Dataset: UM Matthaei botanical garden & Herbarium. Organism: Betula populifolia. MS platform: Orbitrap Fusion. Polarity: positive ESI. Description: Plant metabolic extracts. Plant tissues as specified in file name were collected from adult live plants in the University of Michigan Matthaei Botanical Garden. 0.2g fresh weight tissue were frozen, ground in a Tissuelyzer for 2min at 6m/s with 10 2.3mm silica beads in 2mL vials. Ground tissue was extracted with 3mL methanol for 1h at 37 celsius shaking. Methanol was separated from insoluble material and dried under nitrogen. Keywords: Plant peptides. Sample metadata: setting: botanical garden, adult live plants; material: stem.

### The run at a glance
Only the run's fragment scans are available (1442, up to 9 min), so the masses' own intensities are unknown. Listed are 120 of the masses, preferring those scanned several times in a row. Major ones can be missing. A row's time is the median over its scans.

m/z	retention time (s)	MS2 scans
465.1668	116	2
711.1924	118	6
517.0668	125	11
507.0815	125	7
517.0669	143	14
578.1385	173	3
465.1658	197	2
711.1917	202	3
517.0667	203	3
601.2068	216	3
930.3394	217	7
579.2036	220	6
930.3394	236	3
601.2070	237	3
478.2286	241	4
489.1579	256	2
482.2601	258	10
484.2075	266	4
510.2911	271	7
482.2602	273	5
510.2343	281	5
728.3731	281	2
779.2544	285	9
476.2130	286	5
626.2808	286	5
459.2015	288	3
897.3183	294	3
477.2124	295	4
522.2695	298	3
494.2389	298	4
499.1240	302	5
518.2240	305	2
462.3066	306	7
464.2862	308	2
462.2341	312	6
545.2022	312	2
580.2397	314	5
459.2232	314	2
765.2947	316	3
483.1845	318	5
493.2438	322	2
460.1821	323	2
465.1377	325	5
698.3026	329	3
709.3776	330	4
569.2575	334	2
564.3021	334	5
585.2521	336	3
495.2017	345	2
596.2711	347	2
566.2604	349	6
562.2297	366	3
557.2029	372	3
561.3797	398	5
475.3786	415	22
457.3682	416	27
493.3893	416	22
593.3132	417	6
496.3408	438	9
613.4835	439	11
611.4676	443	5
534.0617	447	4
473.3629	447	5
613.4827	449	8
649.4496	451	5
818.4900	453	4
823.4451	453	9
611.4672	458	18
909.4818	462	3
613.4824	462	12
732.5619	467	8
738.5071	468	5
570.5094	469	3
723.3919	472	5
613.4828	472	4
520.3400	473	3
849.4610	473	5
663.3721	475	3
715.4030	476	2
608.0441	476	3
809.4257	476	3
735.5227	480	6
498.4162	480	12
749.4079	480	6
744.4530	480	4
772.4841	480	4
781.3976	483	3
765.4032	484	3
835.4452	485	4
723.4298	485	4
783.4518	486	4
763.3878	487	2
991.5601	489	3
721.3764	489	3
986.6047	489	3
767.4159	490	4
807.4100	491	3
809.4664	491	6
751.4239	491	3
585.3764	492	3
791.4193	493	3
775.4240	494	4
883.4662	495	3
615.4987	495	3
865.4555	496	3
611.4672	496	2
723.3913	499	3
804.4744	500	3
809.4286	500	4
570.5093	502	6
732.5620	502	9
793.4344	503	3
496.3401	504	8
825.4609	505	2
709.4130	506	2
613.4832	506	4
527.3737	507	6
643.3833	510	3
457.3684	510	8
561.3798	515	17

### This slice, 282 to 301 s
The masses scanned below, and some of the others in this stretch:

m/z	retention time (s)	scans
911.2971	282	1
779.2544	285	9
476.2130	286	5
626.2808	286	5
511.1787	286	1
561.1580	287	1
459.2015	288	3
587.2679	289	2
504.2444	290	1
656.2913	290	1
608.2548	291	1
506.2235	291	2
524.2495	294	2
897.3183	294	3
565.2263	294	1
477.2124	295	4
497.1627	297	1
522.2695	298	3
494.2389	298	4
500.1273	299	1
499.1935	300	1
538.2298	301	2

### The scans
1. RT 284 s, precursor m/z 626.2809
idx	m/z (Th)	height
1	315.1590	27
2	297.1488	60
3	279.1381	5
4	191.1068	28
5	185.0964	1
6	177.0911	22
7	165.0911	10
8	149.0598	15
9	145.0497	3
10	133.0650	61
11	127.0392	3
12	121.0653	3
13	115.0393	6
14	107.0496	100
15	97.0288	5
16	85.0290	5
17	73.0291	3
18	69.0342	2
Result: Likely formula C30H40O13 ([M+NH4]+, ion C30H44NO13+). Class: Diarylheptanoids.
Ranked candidates for C30H40O13 [M+NH4]+: O=C(CCc1ccc(O)cc1)CC(CCc1ccc(O)cc1)OC1OC(CO)C(O)C(O)C1OC1OCC(O)(CO)C1O: 0.05; O=C(CCc1ccc(O)cc1)CC(CCc1ccc(O)cc1)OC1OC(COC2OC(CO)C(O)C2O)C(O)C(O)C1O: 0.04; O=C(CCc1ccc(O)cc1)CC(CCc1ccc(O)cc1)OC1OC(COC2OCC(O)(CO)C2O)C(O)C(O)C1O: 0.04; O=C(CCc1ccc(O)cc1)CC(CCc1ccc(O)cc1)OC1OCC(O)C(OC2OC(CO)C(O)C(O)C2O)C1O: 0.03; none of these: 0.84
Annotated peaks: 85.0290: C4H5O2+; 97.0288: C5H5O2+; 107.0496: C7H7O+; 115.0393: C5H7O3+; 133.0650: C9H9O+; 149.0598: C9H9O2+; 165.0911: C10H13O2+; 177.0911: C11H13O2+; 191.1068: C12H15O2+; 279.1381: C19H19O2+; 297.1488: C19H21O3+; 315.1590: C19H23O4+

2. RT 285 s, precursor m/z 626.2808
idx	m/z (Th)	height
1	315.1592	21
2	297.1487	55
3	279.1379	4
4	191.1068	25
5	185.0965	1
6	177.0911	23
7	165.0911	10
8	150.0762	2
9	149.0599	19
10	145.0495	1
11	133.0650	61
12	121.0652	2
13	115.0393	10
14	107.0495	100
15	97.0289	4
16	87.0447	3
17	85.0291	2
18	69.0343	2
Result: Likely formula C30H40O13 ([M+NH4]+, ion C30H44NO13+). Class: Diarylheptanoids.
Ranked candidates for C30H40O13 [M+NH4]+: O=C(CCc1ccc(O)cc1)CC(CCc1ccc(O)cc1)OC1OC(CO)C(O)C(O)C1OC1OCC(O)(CO)C1O: 0.05; O=C(CCc1ccc(O)cc1)CC(CCc1ccc(O)cc1)OC1OC(COC2OC(CO)C(O)C2O)C(O)C(O)C1O: 0.04; O=C(CCc1ccc(O)cc1)CC(CCc1ccc(O)cc1)OC1OC(COC2OCC(O)(CO)C2O)C(O)C(O)C1O: 0.04; O=C(CCc1ccc(O)cc1)CC(CCc1ccc(O)cc1)OC1OCC(O)C(OC2OC(CO)C(O)C(O)C2O)C1O: 0.03; none of these: 0.84
Annotated peaks: 97.0289: C5H5O2+; 107.0495: C7H7O+; 115.0393: C5H7O3+; 133.0650: C9H9O+; 149.0599: C9H9O2+; 165.0911: C10H13O2+; 177.0911: C11H13O2+; 191.1068: C12H15O2+; 279.1379: C19H19O2+; 297.1487: C19H21O3+; 315.1592: C19H23O4+

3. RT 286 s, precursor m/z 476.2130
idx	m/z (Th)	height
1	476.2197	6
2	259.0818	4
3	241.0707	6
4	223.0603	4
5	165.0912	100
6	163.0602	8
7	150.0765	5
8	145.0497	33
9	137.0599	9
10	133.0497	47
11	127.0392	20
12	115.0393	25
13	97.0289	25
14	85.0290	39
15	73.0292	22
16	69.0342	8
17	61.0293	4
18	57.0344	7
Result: Likely formula C21H30O11 ([M+NH4]+, ion C21H34NO11+). Class: Organooxygen compounds.
Ranked candidates for C21H30O11 [M+NH4]+: Gein, C=CCc1ccc(OC2OC(COC3OCC(O)C(O)C3O)C(O)C(O)C2O)c(OC)c1: 0.44; none of these: 0.56
Annotated peaks: 57.0344: C3H5O+; 69.0342: C4H5O+; 73.0292: C3H5O2+; 85.0290: C4H5O2+; 97.0289: C5H5O2+; 115.0393: C5H7O3+; 127.0392: C6H7O3+; 133.0497: C5H9O4+; 137.0599: C8H9O2+; 145.0497: C6H9O4+; 150.0765: C5H12NO4+; 163.0602: C6H11O5+; 165.0912: C10H13O2+; 223.0603: C11H11O5+; 241.0707: C11H13O6+

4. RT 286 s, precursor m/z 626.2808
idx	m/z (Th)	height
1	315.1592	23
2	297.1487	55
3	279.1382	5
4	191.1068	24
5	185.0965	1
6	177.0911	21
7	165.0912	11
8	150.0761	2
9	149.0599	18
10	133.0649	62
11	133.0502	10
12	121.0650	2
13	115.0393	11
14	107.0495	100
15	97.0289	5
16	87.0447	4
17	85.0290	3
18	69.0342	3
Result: Likely formula C30H40O13 ([M+NH4]+, ion C30H44NO13+). Class: Diarylheptanoids.
Ranked candidates for C30H40O13 [M+NH4]+: O=C(CCc1ccc(O)cc1)CC(CCc1ccc(O)cc1)OC1OC(CO)C(O)C(O)C1OC1OCC(O)(CO)C1O: 0.05; O=C(CCc1ccc(O)cc1)CC(CCc1ccc(O)cc1)OC1OC(COC2OC(CO)C(O)C2O)C(O)C(O)C1O: 0.04; O=C(CCc1ccc(O)cc1)CC(CCc1ccc(O)cc1)OC1OC(COC2OCC(O)(CO)C2O)C(O)C(O)C1O: 0.04; O=C(CCc1ccc(O)cc1)CC(CCc1ccc(O)cc1)OC1OCC(O)C(OC2OC(CO)C(O)C(O)C2O)C1O: 0.03; none of these: 0.84
Annotated peaks: 97.0289: C5H5O2+; 107.0495: C7H7O+; 115.0393: C5H7O3+; 133.0502: C5H9O4+; 133.0649: C9H9O+; 149.0599: C9H9O2+; 165.0912: C10H13O2+; 177.0911: C11H13O2+; 191.1068: C12H15O2+; 279.1382: C19H19O2+; 297.1487: C19H21O3+; 315.1592: C19H23O4+

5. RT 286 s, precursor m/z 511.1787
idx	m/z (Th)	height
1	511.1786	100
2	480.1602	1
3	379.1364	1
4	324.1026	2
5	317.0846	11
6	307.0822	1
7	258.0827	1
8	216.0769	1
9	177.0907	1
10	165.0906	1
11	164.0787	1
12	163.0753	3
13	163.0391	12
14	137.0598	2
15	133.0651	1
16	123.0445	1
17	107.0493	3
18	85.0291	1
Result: Tentative composition C22H32NaO12+.
Annotated peaks: 85.0291: C4H5O2+; 107.0493: C7H7O+; 123.0445: C7H7O2+; 133.0651: C9H9O+; 137.0598: C8H9O2+; 163.0391: C9H7O3+; 163.0753: C10H11O2+; 165.0906: C10H13O2+; 177.0907: C11H13O2+; 307.0822: C15H15O7+; 317.0846: C11H18NaO9+; 379.1364: C17H24NaO8+; 480.1602: C21H29NaO11+•; 511.1786: C22H32NaO12+ precursor

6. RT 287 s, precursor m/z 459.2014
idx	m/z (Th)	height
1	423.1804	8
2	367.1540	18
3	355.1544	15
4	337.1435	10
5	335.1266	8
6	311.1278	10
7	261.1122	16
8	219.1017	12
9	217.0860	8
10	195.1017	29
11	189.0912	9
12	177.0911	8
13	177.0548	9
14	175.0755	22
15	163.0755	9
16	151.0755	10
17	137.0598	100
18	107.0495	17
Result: Tentative composition C25H31O8+.
Annotated peaks: 107.0495: C7H7O+; 137.0598: C8H9O2+; 151.0755: C9H11O2+; 163.0755: C10H11O2+; 175.0755: C11H11O2+; 177.0548: C10H9O3+; 177.0911: C11H13O2+; 189.0912: C12H13O2+; 195.1017: C11H15O3+; 217.0860: C13H13O3+; 219.1017: C13H15O3+; 261.1122: C15H17O4+; 311.1278: C19H19O4+; 337.1435: C21H21O4+; 355.1544: C21H23O5+; 367.1540: C22H23O5+ loss of C3H8O3; 423.1804: C25H27O6+ loss of 2 H2O

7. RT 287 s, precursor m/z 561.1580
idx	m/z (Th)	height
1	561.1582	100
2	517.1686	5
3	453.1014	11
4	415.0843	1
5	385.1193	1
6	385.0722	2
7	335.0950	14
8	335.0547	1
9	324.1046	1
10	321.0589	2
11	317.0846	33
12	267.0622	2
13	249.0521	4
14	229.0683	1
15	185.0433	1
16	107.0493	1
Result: Likely formula C25H30O13 ([M+Na]+, ion C25H30NaO13+).
Ranked candidates for C25H30O13 [M+Na]+: O=C(OCc1ccccc1)c1c(O)cccc1OC1OC(COC2OCC(O)C(O)C2O)C(O)C(O)C1O (in silico): 0.15; O=C(OCc1ccccc1)c1c(O)cccc1OC1OC(COC2OCC(O)(CO)C2O)C(O)C(O)C1O: 0.08; none of these: 0.77
Annotated peaks: 249.0521: C14H10NaO3+; 267.0622: C14H12NaO4+; 317.0846: C11H18NaO9+; 321.0589: C13H14NaO8+; 335.0950: C11H20NaO10+; 517.1686: C24H30NaO11+ loss of CO2; 561.1582: C25H30NaO13+ precursor

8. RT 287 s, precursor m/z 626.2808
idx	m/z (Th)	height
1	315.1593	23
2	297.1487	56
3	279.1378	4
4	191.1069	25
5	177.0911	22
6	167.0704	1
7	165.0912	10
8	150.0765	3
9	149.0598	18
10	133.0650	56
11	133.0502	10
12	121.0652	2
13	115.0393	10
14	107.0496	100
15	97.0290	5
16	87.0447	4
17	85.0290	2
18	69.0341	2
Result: Likely formula C30H40O13 ([M+NH4]+, ion C30H44NO13+). Class: Diarylheptanoids.
Ranked candidates for C30H40O13 [M+NH4]+: O=C(CCc1ccc(O)cc1)CC(CCc1ccc(O)cc1)OC1OC(CO)C(O)C(O)C1OC1OCC(O)(CO)C1O: 0.05; O=C(CCc1ccc(O)cc1)CC(CCc1ccc(O)cc1)OC1OC(COC2OC(CO)C(O)C2O)C(O)C(O)C1O: 0.04; O=C(CCc1ccc(O)cc1)CC(CCc1ccc(O)cc1)OC1OC(COC2OCC(O)(CO)C2O)C(O)C(O)C1O: 0.04; O=C(CCc1ccc(O)cc1)CC(CCc1ccc(O)cc1)OC1OCC(O)C(OC2OC(CO)C(O)C(O)C2O)C1O: 0.03; none of these: 0.84
Annotated peaks: 97.0290: C5H5O2+; 107.0496: C7H7O+; 115.0393: C5H7O3+; 133.0502: C5H9O4+; 133.0650: C9H9O+; 149.0598: C9H9O2+; 165.0912: C10H13O2+; 177.0911: C11H13O2+; 191.1069: C12H15O2+; 279.1378: C19H19O2+; 297.1487: C19H21O3+; 315.1593: C19H23O4+

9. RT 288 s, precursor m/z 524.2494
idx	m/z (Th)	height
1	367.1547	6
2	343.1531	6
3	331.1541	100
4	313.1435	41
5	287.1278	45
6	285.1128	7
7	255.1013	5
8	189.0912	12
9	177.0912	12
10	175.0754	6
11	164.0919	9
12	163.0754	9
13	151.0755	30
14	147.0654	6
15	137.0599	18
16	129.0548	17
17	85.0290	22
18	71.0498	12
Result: Tentative: Icariside E4 (C26H34O10, [M+NH4]+), COc1cc(C2Oc3c(OC)cc(CCCO)cc3C2CO)ccc1OC1OC(C)C(O)C(O)C1O, or a close isomer. (2-arylbenzofuran flavonoids).
Annotated peaks: 71.0498: C4H7O+; 85.0290: C4H5O2+; 129.0548: C6H9O3+; 137.0599: C8H9O2+; 147.0654: C6H11O4+; 151.0755: C9H11O2+; 163.0754: C10H11O2+; 164.0919: C6H14NO4+; 175.0754: C11H11O2+; 177.0912: C11H13O2+; 287.1278: C17H19O4+; 313.1435: C19H21O4+; 331.1541: C19H23O5+; 343.1531: C20H23O5+

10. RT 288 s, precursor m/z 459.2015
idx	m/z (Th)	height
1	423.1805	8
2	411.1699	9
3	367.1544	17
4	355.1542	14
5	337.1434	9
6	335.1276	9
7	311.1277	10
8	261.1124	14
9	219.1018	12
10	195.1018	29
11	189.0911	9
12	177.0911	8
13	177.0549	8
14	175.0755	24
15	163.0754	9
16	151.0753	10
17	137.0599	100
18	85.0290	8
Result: Tentative composition C25H31O8+.
Annotated peaks: 85.0290: C4H5O2+; 137.0599: C8H9O2+; 151.0753: C9H11O2+; 163.0754: C10H11O2+; 175.0755: C11H11O2+; 177.0549: C10H9O3+; 177.0911: C11H13O2+; 189.0911: C12H13O2+; 195.1018: C11H15O3+; 219.1018: C13H15O3+; 261.1124: C15H17O4+; 311.1277: C19H19O4+; 337.1434: C21H21O4+; 355.1542: C21H23O5+; 367.1544: C22H23O5+ loss of C3H8O3; 423.1805: C25H27O6+ loss of 2 H2O

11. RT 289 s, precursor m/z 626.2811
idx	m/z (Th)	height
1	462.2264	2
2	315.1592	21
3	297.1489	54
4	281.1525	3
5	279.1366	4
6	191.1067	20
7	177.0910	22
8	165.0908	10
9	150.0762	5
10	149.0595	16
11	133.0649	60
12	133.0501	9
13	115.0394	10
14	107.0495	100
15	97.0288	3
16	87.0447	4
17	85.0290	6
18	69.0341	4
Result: Likely formula C30H40O13 ([M+NH4]+, ion C30H44NO13+). Class: Diarylheptanoids.
Ranked candidates for C30H40O13 [M+NH4]+: O=C(CCc1ccc(O)cc1)CC(CCc1ccc(O)cc1)OC1OC(CO)C(O)C(O)C1OC1OCC(O)(CO)C1O: 0.05; O=C(CCc1ccc(O)cc1)CC(CCc1ccc(O)cc1)OC1OC(COC2OC(CO)C(O)C2O)C(O)C(O)C1O: 0.04; O=C(CCc1ccc(O)cc1)CC(CCc1ccc(O)cc1)OC1OC(COC2OCC(O)(CO)C2O)C(O)C(O)C1O: 0.04; O=C(CCc1ccc(O)cc1)CC(CCc1ccc(O)cc1)OC1OCC(O)C(OC2OC(CO)C(O)C(O)C2O)C1O: 0.03; none of these: 0.84
Annotated peaks: 69.0341: C4H5O+; 85.0290: C4H5O2+; 87.0447: C4H7O2+; 107.0495: C7H7O+; 115.0394: C5H7O3+; 133.0501: C5H9O4+; 133.0649: C9H9O+; 149.0595: C9H9O2+; 150.0762: C5H12NO4+; 165.0908: C10H13O2+; 177.0910: C11H13O2+; 191.1067: C12H15O2+; 297.1489: C19H21O3+; 315.1592: C19H23O4+

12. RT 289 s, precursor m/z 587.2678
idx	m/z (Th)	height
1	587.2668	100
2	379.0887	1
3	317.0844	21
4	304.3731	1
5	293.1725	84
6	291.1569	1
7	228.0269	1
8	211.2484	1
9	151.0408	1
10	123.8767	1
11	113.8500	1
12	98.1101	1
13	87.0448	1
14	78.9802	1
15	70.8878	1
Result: Formula candidates: C26H44NaO13+, score 0.25.

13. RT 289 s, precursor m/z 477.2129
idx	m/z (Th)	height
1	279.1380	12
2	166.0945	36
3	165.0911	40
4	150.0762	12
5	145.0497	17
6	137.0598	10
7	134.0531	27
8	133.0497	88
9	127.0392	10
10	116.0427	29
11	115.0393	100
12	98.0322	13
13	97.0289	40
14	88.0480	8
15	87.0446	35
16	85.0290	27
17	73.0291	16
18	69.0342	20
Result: Likely formula C25H32O9 ([M+H]+, ion C25H33O9+). This scan alone may not settle the call.
Annotated peaks: 69.0342: C4H5O+; 73.0291: C3H5O2+; 85.0290: C4H5O2+; 87.0446: C4H7O2+; 97.0289: C5H5O2+; 115.0393: C5H7O3+; 127.0392: C6H7O3+; 133.0497: C5H9O4+; 137.0598: C8H9O2+; 145.0497: C6H9O4+; 165.0911: C10H13O2+; 279.1380: C19H19O2+

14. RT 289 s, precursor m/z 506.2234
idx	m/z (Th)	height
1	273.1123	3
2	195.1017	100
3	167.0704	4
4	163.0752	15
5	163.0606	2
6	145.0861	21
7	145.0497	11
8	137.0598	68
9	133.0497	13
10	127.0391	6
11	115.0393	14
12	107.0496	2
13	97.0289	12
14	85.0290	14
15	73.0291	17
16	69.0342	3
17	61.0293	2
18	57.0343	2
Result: Likely formula C22H32O12 ([M+NH4]+, ion C22H36NO12+). Class: Organooxygen compounds.
Annotated peaks: 73.0291: C3H5O2+; 85.0290: C4H5O2+; 97.0289: C5H5O2+; 115.0393: C5H7O3+; 127.0391: C6H7O3+; 133.0497: C5H9O4+; 137.0598: C8H9O2+; 145.0497: C6H9O4+; 145.0861: C7H13O3+; 163.0752: C10H11O2+; 167.0704: C9H11O3+; 195.1017: C11H15O3+

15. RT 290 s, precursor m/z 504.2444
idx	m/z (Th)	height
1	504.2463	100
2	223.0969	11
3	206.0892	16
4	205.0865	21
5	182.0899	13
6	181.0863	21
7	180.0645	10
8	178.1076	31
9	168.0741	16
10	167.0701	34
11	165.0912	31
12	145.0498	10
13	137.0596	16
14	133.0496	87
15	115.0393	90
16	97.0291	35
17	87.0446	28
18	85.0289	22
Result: Composition C23H38NO11+; not identified further.
Annotated peaks: 85.0289: C4H5O2+; 87.0446: C4H7O2+; 97.0291: C5H5O2+; 115.0393: C5H7O3+; 133.0496: C5H9O4+; 137.0596: C8H9O2+; 145.0498: C6H9O4+; 165.0912: C10H13O2+; 167.0701: C9H11O3+; 178.1076: C7H16NO4+; 181.0863: C10H13O3+; 205.0865: C12H13O3+; 223.0969: C12H15O4+; 504.2463: C23H38NO11+ precursor

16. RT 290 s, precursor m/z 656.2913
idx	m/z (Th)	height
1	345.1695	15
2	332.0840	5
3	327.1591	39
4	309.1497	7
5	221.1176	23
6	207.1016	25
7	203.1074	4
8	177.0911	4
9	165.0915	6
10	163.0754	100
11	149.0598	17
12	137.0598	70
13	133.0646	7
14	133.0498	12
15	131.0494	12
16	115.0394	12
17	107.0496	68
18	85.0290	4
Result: Tentative composition C31H46NO14+.
Annotated peaks: 85.0290: C4H5O2+; 107.0496: C7H7O+; 115.0394: C5H7O3+; 131.0494: C9H7O+; 133.0498: C5H9O4+; 133.0646: C9H9O+; 137.0598: C8H9O2+; 149.0598: C9H9O2+; 163.0754: C10H11O2+; 165.0915: C10H13O2+; 177.0911: C11H13O2+; 203.1074: C13H15O2+; 207.1016: C12H15O3+; 221.1176: C13H17O3+; 309.1497: C20H21O3+; 327.1591: C20H23O4+; 332.0840: C9H18NO12+; 345.1695: C20H25O5+

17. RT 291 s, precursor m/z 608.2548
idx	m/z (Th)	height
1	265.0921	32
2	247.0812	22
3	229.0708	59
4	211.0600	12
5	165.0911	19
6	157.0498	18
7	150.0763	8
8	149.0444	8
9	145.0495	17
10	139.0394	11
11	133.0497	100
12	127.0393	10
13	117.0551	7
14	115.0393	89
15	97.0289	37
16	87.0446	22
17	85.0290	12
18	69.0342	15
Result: Tentatively C=CCc1ccc(OC2OC(COC3OCC(O)(COC4OCC(O)C(O)C4O)C3O)C(O)C(O)C2O)c(OC)c1 or a related isomer (C26H38O15, [M+NH4]+).
Annotated peaks: 69.0342: C4H5O+; 85.0290: C4H5O2+; 87.0446: C4H7O2+; 97.0289: C5H5O2+; 115.0393: C5H7O3+; 117.0551: C5H9O3+; 127.0393: C6H7O3+; 133.0497: C5H9O4+; 139.0394: C7H7O3+; 145.0495: C6H9O4+; 149.0444: C5H9O5+; 150.0763: C5H12NO4+; 157.0498: C7H9O4+; 165.0911: C10H13O2+; 211.0600: C10H11O5+; 229.0708: C10H13O6+; 247.0812: C10H15O7+; 265.0921: C10H17O8+

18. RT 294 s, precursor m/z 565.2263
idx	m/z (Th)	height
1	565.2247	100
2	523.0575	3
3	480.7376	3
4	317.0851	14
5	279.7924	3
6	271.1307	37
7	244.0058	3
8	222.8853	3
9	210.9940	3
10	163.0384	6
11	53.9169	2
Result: Tentative composition C26H38NaO12+.
Annotated peaks: 163.0384: C9H7O3+; 271.1307: C15H20NaO3+; 317.0851: C11H18NaO9+; 565.2247: C26H38NaO12+ precursor

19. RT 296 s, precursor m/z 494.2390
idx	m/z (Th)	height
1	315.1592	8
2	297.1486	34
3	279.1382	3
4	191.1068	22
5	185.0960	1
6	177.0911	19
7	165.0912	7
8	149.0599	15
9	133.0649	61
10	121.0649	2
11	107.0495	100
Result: [M+NH4]+, C25H32O9, O=C(CCc1ccc(O)cc1)CC(CCc1ccc(O)cc1)OC1OC(CO)C(O)C(O)C1O, 1,7-bis(4-hydroxyphenyl)-5-[(2R,3R,4S,5S,6R)-3,4,5-trihydroxy-6-(hydroxymethyl)oxan-2-yl]oxyheptan-3-one [level 2] Stereochemistry is not determined. Compound class: Phenylpropanoids and polyketides / Diarylheptanoids.
Annotated peaks: 107.0495: C7H7O+; 121.0649: C8H9O+; 133.0649: C9H9O+; 149.0599: C9H9O2+; 165.0912: C10H13O2+; 177.0911: C11H13O2+; 191.1068: C12H15O2+; 297.1486: C19H21O3+; 315.1592: C19H23O4+

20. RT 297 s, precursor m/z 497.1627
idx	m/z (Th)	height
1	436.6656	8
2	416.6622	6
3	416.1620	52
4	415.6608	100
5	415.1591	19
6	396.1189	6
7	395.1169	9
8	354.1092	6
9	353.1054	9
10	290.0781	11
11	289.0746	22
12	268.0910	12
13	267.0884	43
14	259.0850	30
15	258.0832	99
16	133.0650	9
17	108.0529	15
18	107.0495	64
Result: Composition C21H30NaO12+; not identified further. This scan alone may not settle the call.

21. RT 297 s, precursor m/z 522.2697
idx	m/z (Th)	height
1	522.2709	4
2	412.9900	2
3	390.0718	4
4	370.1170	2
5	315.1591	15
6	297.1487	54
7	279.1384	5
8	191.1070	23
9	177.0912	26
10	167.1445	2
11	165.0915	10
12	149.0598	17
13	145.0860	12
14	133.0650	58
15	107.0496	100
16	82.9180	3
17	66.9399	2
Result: Likely formula C27H36O9 ([M+NH4]+, ion C27H40NO9+).
Annotated peaks: 107.0496: C7H7O+; 133.0650: C9H9O+; 145.0860: C7H13O3+; 149.0598: C9H9O2+; 165.0915: C10H13O2+; 177.0912: C11H13O2+; 191.1070: C12H15O2+; 279.1384: C19H19O2+; 297.1487: C19H21O3+; 315.1591: C19H23O4+; 522.2709: C27H40NO9+ precursor

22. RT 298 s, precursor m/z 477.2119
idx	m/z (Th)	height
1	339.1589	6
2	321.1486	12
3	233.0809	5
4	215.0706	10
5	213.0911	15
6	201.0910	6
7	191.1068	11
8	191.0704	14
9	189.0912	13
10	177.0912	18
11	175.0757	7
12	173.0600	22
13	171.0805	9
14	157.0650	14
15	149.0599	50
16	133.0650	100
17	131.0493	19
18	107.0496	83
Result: Likely formula C25H32O9 ([M+H]+, ion C25H33O9+).
Annotated peaks: 107.0496: C7H7O+; 131.0493: C9H7O+; 133.0650: C9H9O+; 149.0599: C9H9O2+; 157.0650: C11H9O+; 171.0805: C12H11O+; 173.0600: C11H9O2+; 175.0757: C11H11O2+; 177.0912: C11H13O2+; 189.0912: C12H13O2+; 191.0704: C11H11O3+; 191.1068: C12H15O2+; 201.0910: C13H13O2+; 213.0911: C14H13O2+; 215.0706: C13H11O3+; 233.0809: C13H13O4+; 339.1589: C21H23O4+

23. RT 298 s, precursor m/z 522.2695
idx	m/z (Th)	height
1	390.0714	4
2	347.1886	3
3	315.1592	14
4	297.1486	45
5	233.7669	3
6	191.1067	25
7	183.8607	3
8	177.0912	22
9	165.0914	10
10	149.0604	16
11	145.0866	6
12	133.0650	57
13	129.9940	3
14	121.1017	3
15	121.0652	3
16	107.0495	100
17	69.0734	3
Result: Likely formula C27H36O9 ([M+NH4]+, ion C27H40NO9+).
Annotated peaks: 107.0495: C7H7O+; 133.0650: C9H9O+; 145.0866: C7H13O3+; 149.0604: C9H9O2+; 165.0914: C10H13O2+; 177.0912: C11H13O2+; 191.1067: C12H15O2+; 297.1486: C19H21O3+; 315.1592: C19H23O4+

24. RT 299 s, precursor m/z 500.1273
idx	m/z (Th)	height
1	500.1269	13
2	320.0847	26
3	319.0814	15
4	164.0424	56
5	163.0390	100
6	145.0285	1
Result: Composition C25H23O11+; not identified further. The selected precursor is its M+1 isotope peak.

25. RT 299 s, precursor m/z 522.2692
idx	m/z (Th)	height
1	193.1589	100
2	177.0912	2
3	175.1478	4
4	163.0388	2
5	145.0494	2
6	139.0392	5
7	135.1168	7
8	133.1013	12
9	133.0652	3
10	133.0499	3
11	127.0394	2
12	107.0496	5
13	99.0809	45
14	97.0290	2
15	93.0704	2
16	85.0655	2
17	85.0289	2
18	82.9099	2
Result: Likely formula C27H36O9 ([M+NH4]+, ion C27H40NO9+). This scan alone may not settle the call.
Annotated peaks: 99.0809: C6H11O+; 107.0496: C7H7O+; 133.1013: C10H13+; 135.1168: C10H15+; 139.0392: C7H7O3+; 193.1589: C13H21O+

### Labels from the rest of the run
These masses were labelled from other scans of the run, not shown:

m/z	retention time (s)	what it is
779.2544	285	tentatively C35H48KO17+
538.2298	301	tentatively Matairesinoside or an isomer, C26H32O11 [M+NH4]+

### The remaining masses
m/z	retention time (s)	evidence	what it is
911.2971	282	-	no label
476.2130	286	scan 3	probably C21H30O11 [M+NH4]+
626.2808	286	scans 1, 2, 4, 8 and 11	probably C30H40O13 [M+NH4]+
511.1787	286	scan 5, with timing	probably [M+Na]+ of the molecule that gives 506.2235 (C22H32O12)
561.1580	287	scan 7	probably C25H30O13 [M+Na]+
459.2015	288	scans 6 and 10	tentatively C25H31O8+
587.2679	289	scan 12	no label
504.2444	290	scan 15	C23H38NO11+
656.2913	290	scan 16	tentatively C31H46NO14+
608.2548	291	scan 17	tentatively C=CCc1ccc(OC2OC(COC3OCC(O)(COC4OCC(O)C(O)C4O)C3O)C(O)C(O)C2O)c(OC)c1 or an isomer, C26H38O15 [M+NH4]+
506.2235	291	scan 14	probably C22H32O12 [M+NH4]+
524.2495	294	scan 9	tentatively Icariside E4 or an isomer, C26H34O10 [M+NH4]+
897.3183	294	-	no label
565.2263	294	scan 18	tentatively C26H38NaO12+
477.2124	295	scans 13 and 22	probably C25H32O9 [M+H]+
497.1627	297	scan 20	probably C21H30NaO12+
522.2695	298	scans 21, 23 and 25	probably C27H36O9 [M+NH4]+
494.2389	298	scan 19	putatively 1,7-bis(4-hydroxyphenyl)-5-[(2R,3R,4S,5S,6R)-3,4,5-trihydroxy-6-(hydroxymethyl)oxan-2-yl]oxyheptan-3-one or an isomer, C25H32O9 [M+NH4]+
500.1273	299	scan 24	perhaps an isotope peak of C25H23O11+
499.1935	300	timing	probably [M+Na]+ of the molecule that gives 494.2389 (C25H32O9)

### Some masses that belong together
- At 291 s, 2 masses probably come from one molecule, C22H32O12: 506.2235 [M+NH4]+ and 511.1787 [M+Na]+.
- At 298 s, 2 masses probably come from one molecule, putatively 1,7-bis(4-hydroxyphenyl)-5-[(2R,3R,4S,5S,6R)-3,4,5-trihydroxy-6-(hydroxymethyl)oxan-2-yl]oxyheptan-3-one or an isomer (C25H32O9): 494.2389 [M+NH4]+ and 499.1935 [M+Na]+.